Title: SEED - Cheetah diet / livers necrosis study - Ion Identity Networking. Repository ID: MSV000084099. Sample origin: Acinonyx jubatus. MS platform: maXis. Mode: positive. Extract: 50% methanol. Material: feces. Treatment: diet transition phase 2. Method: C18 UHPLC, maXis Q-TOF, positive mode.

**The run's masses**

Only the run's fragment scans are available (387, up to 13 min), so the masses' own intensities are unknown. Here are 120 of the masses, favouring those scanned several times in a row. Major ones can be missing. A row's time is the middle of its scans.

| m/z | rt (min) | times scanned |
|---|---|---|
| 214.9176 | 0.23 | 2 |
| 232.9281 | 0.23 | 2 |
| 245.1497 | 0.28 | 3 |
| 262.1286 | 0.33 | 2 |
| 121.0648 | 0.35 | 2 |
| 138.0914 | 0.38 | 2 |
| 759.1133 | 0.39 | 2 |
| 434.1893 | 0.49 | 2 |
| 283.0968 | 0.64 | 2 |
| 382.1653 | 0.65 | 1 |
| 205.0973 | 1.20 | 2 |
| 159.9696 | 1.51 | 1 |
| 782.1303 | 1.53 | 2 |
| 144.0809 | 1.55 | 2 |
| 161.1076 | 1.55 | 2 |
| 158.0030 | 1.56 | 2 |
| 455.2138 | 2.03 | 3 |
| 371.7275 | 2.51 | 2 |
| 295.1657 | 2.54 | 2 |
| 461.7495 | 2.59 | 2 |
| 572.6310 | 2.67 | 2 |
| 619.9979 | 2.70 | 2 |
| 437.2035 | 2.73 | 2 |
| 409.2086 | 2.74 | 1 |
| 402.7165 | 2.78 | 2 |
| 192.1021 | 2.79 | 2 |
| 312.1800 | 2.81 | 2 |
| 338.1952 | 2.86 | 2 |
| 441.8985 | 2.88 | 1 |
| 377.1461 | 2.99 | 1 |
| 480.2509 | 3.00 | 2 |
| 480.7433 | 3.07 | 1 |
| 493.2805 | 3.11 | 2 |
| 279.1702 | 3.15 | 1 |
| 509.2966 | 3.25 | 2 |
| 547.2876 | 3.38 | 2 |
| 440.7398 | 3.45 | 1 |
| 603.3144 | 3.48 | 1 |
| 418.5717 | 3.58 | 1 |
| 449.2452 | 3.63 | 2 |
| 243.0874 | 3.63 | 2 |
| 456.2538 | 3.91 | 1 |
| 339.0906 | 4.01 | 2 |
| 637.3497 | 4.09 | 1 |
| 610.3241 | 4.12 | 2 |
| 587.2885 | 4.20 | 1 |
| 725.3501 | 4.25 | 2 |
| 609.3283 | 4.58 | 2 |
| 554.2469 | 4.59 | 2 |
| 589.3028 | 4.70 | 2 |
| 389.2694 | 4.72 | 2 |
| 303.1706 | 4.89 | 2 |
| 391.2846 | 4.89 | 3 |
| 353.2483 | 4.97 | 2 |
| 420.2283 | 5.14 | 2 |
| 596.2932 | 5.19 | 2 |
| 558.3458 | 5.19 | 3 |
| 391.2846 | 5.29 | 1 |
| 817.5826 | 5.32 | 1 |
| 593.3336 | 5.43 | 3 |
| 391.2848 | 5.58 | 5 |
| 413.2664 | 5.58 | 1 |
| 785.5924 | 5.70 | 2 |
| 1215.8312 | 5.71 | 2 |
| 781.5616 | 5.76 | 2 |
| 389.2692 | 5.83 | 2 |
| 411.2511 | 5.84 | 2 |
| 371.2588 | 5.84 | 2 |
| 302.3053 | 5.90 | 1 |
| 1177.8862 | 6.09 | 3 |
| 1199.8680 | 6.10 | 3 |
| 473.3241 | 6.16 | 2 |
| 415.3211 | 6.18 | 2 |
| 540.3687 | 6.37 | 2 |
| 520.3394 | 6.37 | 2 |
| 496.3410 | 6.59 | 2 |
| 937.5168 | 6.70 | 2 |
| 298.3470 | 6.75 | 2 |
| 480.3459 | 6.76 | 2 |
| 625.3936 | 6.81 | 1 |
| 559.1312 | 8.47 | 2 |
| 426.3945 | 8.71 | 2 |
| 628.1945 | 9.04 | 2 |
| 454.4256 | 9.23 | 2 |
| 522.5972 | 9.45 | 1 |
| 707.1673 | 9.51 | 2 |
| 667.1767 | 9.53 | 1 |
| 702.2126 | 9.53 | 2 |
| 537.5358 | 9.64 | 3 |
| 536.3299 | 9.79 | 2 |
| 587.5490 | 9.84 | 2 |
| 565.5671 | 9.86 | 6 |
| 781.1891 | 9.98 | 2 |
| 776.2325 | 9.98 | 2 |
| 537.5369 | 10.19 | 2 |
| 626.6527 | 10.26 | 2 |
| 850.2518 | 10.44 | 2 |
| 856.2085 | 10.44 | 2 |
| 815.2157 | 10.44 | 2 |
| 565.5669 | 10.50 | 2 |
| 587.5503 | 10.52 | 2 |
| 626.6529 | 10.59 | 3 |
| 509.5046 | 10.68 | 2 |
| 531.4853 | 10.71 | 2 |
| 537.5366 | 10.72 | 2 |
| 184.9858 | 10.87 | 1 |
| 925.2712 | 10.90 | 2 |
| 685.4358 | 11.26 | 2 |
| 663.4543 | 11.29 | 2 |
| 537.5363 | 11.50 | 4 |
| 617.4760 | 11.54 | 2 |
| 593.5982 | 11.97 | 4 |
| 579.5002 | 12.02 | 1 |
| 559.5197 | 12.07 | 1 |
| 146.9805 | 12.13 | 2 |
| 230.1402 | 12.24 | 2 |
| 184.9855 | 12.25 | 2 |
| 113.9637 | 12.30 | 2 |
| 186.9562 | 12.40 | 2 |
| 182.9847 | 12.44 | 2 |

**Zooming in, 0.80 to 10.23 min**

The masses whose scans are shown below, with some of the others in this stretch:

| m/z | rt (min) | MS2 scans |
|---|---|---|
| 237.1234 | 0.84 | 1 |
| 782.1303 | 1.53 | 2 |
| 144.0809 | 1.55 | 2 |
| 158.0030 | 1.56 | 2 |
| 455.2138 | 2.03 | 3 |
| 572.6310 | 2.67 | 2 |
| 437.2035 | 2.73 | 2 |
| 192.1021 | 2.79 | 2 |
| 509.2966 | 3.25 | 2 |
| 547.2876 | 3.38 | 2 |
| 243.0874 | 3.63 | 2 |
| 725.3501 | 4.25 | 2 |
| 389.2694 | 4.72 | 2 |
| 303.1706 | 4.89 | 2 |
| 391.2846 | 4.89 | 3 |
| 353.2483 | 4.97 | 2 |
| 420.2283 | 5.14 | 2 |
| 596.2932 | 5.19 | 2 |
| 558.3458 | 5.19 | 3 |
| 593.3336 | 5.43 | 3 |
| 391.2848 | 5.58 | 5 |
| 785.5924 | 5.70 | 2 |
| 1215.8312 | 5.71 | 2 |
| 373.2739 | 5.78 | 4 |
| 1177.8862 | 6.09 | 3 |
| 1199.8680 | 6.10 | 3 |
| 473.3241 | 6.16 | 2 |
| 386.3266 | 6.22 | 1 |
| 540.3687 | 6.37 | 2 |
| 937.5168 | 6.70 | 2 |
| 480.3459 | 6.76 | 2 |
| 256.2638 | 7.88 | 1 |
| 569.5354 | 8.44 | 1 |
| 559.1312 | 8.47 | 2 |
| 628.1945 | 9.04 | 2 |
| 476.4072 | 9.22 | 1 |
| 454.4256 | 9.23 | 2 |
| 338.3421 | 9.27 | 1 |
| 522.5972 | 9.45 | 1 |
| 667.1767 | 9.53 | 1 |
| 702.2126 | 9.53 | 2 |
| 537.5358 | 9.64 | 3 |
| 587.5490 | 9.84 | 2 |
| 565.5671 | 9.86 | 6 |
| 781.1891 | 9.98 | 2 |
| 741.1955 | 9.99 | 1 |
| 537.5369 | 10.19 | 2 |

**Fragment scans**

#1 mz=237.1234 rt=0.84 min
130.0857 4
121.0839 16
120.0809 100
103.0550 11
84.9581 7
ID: C12H17N2O3+; most likely C12H16N2O3 as [M+H]+. No structure assigned. Class: Carboxylic acids and derivatives.
Fragment ions: 130.0857 = C6H12NO2+ (C6H5NO lost); 120.0809 = C8H10N+ (C4H7NO3 lost); 103.0550 = C8H7+ (C4H10N2O3 lost)

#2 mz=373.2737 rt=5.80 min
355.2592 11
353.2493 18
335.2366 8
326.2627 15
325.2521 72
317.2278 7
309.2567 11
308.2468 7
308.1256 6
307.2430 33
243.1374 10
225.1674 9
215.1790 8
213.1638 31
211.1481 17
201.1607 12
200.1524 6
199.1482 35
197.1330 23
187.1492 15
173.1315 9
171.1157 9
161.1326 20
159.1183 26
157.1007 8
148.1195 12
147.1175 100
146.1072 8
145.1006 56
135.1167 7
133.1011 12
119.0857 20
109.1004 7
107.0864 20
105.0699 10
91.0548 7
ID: Ion formula C24H37O3+; adduct and structure open. Class: Steroids and steroid derivatives.
Fragment ions: 325.2521 = C23H33O+ (CH4O2 lost); 307.2430 = C23H31+; 243.1374 = C16H19O2+ (C8H18O lost); 215.1790 = C16H23+ (C8H14O3 lost); 213.1638 = C16H21+ (C8H16O3 lost); 211.1481 = C16H19+ (C8H18O3 lost); 199.1482 = C15H19+ (C9H18O3 lost); 197.1330 = C15H17+ (C9H20O3 lost); 187.1492 = C14H19+ (C10H18O3 lost); 161.1326 = C12H17+; 157.1007 = C12H13+; 147.1175 = C11H15+; 145.1006 = C11H13+; 135.1167 = C10H15+; 133.1011 = C10H13+; 119.0857 = C9H11+; 109.1004 = C8H13+; 107.0864 = C8H11+; 105.0699 = C8H9+; 91.0548 = C7H7+

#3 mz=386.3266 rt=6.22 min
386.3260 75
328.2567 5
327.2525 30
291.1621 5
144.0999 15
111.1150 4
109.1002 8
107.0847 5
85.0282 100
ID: Ion formula C22H44NO4+; adduct and structure open. Class: Fatty Acyls.
Fragment ions: 386.3260 = C22H44NO4+ precursor; 327.2525 = C19H35O4+ (C3H9N lost); 107.0847 = C8H11+; 85.0282 = C4H5O2+

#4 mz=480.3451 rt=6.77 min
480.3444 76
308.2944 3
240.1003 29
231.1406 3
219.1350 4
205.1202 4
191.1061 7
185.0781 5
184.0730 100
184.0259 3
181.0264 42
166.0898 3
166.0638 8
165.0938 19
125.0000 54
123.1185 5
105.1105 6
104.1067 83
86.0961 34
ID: C24H51NO6P+; most likely C24H50NO6P as [M+H]+. No structure assigned. Class: Glycerophospholipids.
Fragment ions: 480.3444 = C24H51NO6P+ precursor; 240.1003 = C8H19NO5P+; 191.1061 = C12H15O2+; 184.0730 = C5H15NO4P+; 181.0264 = C5H10O5P+; 166.0638 = C5H13NO3P+; 125.0000 = C2H6O4P+; 104.1067 = C5H14NO+; 86.0961 = C5H12N+

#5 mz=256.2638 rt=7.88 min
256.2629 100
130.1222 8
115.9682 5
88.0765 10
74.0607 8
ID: Tentatively N-nonylheptanamide, CCCCCCCCCNC(=O)CCCCCC (C16H33NO, [M+H]+). Class: Fatty Acyls.
Chance of each structure for C16H33NO [M+H]+: N-nonylheptanamide, CCCCCCCCCNC(=O)CCCCCC (51%); N-(7-methyloctyl)heptanamide, CCCCCCC(=O)NCCCCCCC(C)C (17%); Palmitamide, CCCCCCCCCCCCCCCC(N)=O (5%); other (27%)
Fragment ions: 256.2629 = C16H34NO+ precursor; 130.1222 = C7H16NO+ (C9H18 lost); 88.0765 = C4H10NO+ (C12H24 lost); 74.0607 = C3H8NO+ (C13H26 lost)

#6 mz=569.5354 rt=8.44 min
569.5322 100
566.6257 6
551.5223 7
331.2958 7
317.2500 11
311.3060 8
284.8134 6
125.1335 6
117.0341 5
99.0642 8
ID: Reads as inorganic or metal-containing ion. A better scan would help confirm this.

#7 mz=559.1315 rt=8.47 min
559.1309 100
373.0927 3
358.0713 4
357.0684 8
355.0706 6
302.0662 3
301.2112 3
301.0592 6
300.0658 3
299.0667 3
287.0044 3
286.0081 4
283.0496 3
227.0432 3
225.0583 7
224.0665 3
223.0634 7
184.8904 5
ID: Reads as siloxane background ion. A better scan would help confirm this.

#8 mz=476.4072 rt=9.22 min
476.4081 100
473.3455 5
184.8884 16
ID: Ion formula C28H55NNaO3+; adduct and structure open. Another ion of the same compound would help confirm this.

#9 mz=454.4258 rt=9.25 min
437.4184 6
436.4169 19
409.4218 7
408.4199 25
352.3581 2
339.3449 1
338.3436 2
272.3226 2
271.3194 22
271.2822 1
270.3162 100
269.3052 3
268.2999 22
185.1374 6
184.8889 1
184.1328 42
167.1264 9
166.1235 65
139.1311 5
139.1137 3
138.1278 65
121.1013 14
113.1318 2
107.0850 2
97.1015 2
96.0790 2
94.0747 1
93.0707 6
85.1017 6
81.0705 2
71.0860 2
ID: Tentatively 10-(octadecylamino)-10-oxodecanoic acid, CCCCCCCCCCCCCCCCCCNC(=O)CCCCCCCCC(=O)O or a related isomer (C28H55NO3, [M+H]+). Class: Fatty Acyls.
Fragment ions: 408.4199 = C27H54NO+ (CH2O2 lost); 270.3162 = C18H40N+ (C10H16O3 lost); 268.2999 = C18H38N+ (C10H18O3 lost); 184.1328 = C10H18NO2+; 166.1235 = C10H16NO+; 138.1278 = C9H16N+; 121.1013 = C9H13+; 93.0707 = C7H9+; 85.1017 = C6H13+

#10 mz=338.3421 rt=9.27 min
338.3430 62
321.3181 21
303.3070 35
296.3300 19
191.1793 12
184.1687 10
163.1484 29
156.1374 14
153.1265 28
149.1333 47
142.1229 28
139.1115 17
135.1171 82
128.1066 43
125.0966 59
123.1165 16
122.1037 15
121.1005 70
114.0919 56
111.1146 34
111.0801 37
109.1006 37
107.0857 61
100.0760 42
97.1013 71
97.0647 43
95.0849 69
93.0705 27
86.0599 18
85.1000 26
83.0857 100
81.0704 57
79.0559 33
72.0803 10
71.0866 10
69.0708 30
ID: C22H44NO+; most likely C22H43NO as [M+H]+. No structure assigned. Class: Fatty Acyls.
Fragment ions: 338.3430 = C22H44NO+ precursor; 184.1687 = C11H22NO+ (C11H22 lost); 163.1484 = C12H19+; 153.1265 = C10H17O+ (C12H27N lost); 149.1333 = C11H17+; 142.1229 = C8H16NO+ (C14H28 lost); 139.1115 = C9H15O+ (C13H29N lost); 135.1171 = C10H15+; 128.1066 = C7H14NO+; 125.0966 = C8H13O+; 123.1165 = C9H15+; 121.1005 = C9H13+; 114.0919 = C6H12NO+; 111.0801 = C7H11O+; 109.1006 = C8H13+; 107.0857 = C8H11+; 100.0760 = C5H10NO+; 97.1013 = C7H13+; 97.0647 = C6H9O+; 95.0849 = C7H11+; 93.0705 = C7H9+; 86.0599 = C4H8NO+; 83.0857 = C6H11+; 81.0704 = C6H9+; 72.0803 = C4H10N+; 71.0866 = C5H11+; 69.0708 = C5H9+

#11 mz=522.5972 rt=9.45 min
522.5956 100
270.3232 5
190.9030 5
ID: Ion formula C36H76N+; adduct and structure open. A better scan would help confirm this.

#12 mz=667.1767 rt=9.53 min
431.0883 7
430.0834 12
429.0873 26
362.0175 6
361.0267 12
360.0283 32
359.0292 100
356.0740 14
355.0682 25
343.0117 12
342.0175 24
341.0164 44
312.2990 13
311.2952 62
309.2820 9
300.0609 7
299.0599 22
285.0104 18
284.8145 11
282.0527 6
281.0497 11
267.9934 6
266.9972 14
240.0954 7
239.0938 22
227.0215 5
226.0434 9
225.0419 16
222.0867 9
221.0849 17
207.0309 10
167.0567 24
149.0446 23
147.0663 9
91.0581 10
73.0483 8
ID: Fragments with one fitting formula: 167.0567 C6H7N4O2+, 149.0446 C5H9O5+, 147.0663 C7H7N4+.

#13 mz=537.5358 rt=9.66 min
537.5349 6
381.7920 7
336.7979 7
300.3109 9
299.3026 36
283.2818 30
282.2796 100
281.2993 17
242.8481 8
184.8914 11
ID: Tentatively N-[2-(hexadecanoylamino)ethyl]hexadecanamide, CCCCCCCCCCCCCCCC(=O)NCCNC(=O)CCCCCCCCCCCCCCC or a related isomer (C34H68N2O2, [M+H]+). A better scan would help confirm this.
Fragment ions: 537.5349 = C34H69N2O2+ precursor; 282.2796 = C18H36NO+

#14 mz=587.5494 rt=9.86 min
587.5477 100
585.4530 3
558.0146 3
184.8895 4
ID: Ion formula C36H72N2NaO2+; adduct and structure open. Another ion of the same compound would help confirm this.

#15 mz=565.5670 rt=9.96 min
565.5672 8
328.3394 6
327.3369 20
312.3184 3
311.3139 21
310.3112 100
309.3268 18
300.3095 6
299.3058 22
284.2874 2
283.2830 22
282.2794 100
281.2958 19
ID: Likely N-[2-(hexadecanoylamino)ethyl]octadecanamide, CCCCCCCCCCCCCCCCCC(=O)NCCNC(=O)CCCCCCCCCCCCCCC or a close isomer (C36H72N2O2, [M+H]+). Class: Fatty Acyls.
Fragment ions: 565.5672 = C36H73N2O2+ precursor; 327.3369 = C20H43N2O+; 310.3112 = C20H40NO+; 309.3268 = C20H41N2+; 299.3058 = C18H39N2O+; 282.2794 = C18H36NO+; 281.2958 = C18H37N2+

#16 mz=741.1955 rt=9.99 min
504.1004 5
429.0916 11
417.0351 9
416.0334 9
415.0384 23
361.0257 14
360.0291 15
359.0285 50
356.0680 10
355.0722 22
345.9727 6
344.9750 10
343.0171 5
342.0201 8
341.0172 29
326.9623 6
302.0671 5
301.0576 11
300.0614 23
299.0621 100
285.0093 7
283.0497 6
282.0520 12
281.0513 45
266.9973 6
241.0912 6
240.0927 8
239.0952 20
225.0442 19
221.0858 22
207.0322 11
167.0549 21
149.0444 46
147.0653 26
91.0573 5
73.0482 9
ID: Fragments with one fitting formula: 149.0444 C5H9O5+, 147.0653 C6H11O4+.

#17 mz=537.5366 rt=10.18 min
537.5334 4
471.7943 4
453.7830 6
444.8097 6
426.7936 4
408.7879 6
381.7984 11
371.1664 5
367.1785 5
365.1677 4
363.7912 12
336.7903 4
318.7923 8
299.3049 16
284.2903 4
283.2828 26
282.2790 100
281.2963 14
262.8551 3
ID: Tentatively N-[2-(hexadecanoylamino)ethyl]hexadecanamide, CCCCCCCCCCCCCCCC(=O)NCCNC(=O)CCCCCCCCCCCCCCC or a related isomer (C34H68N2O2, [M+H]+). Class: Fatty Acyls.
Fragment ions: 537.5334 = C34H69N2O2+ precursor; 299.3049 = C18H39N2O+; 282.2790 = C18H36NO+; 281.2963 = C18H37N2+

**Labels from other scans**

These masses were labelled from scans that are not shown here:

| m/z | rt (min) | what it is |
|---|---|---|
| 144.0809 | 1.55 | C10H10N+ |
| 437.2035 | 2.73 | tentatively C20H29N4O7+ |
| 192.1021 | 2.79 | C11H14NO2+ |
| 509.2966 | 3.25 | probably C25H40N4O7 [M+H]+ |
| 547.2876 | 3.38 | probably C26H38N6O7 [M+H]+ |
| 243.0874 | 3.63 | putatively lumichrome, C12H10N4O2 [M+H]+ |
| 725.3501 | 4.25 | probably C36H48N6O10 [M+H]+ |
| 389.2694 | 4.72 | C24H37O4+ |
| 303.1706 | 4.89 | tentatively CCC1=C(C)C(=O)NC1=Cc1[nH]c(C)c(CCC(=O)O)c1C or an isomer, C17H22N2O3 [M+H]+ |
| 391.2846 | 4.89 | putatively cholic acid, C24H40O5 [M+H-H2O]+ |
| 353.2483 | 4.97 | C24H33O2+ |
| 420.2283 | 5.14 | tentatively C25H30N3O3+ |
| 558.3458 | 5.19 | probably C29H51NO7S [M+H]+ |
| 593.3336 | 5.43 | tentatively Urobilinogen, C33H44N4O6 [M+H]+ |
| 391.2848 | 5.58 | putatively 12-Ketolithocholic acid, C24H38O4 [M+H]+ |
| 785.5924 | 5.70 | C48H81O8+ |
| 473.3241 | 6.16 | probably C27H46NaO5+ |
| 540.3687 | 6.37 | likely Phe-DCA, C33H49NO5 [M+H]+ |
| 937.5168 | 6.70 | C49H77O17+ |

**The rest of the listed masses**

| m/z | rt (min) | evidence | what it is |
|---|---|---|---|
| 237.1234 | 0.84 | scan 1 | probably C12H16N2O3 [M+H]+ |
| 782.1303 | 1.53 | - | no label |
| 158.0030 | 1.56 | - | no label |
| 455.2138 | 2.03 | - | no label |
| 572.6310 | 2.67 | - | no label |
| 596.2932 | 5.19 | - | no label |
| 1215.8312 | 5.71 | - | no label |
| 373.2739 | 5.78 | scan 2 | C24H37O3+ |
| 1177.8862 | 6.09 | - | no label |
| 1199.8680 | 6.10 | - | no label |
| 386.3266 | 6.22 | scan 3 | C22H44NO4+ |
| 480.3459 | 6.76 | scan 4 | probably C24H50NO6P [M+H]+ |
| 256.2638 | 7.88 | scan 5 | tentatively N-nonylheptanamide, C16H33NO [M+H]+ |
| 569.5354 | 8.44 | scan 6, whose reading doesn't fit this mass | no label |
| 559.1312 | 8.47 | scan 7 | probably a siloxane background ion |
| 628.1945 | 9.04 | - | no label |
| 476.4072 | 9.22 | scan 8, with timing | probably [M+Na]+ of the molecule that gives 454.4256 (tentatively 10-(octadecylamino)-10-oxodecanoic acid or an isomer), usually a lab contaminant |
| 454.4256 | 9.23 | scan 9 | tentatively 10-(octadecylamino)-10-oxodecanoic acid or an isomer, C28H55NO3 [M+H]+, usually a lab contaminant |
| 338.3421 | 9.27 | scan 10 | probably C22H43NO [M+H]+ |
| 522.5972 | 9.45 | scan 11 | probably C36H76N+ |
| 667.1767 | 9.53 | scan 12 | no label |
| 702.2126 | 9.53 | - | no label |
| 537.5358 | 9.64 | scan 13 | tentatively N-[2-(hexadecanoylamino)ethyl]hexadecanamide or an isomer, C34H68N2O2 [M+H]+, usually a lab contaminant |
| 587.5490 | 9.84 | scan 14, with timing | probably [M+Na]+ of the molecule that gives 565.5671 (likely N-[2-(hexadecanoylamino)ethyl]octadecanamide or an isomer), usually a lab contaminant |
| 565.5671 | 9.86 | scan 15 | likely N-[2-(hexadecanoylamino)ethyl]octadecanamide or an isomer, C36H72N2O2 [M+H]+, usually a lab contaminant |
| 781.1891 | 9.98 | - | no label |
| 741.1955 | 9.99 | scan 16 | no label |
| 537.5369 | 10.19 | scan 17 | tentatively N-[2-(hexadecanoylamino)ethyl]hexadecanamide or an isomer, C34H68N2O2 [M+H]+, usually a lab contaminant |

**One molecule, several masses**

- At 9.23 min, 2 masses probably come from one molecule, tentatively 10-(octadecylamino)-10-oxodecanoic acid or an isomer (C28H55NO3), usually a lab contaminant: 454.4256 [M+H]+ and 476.4072 [M+Na]+.
- At 9.86 min, 2 masses probably come from one molecule, likely N-[2-(hexadecanoylamino)ethyl]octadecanamide or an isomer (C36H72N2O2), usually a lab contaminant: 565.5671 [M+H]+ and 587.5490 [M+Na]+.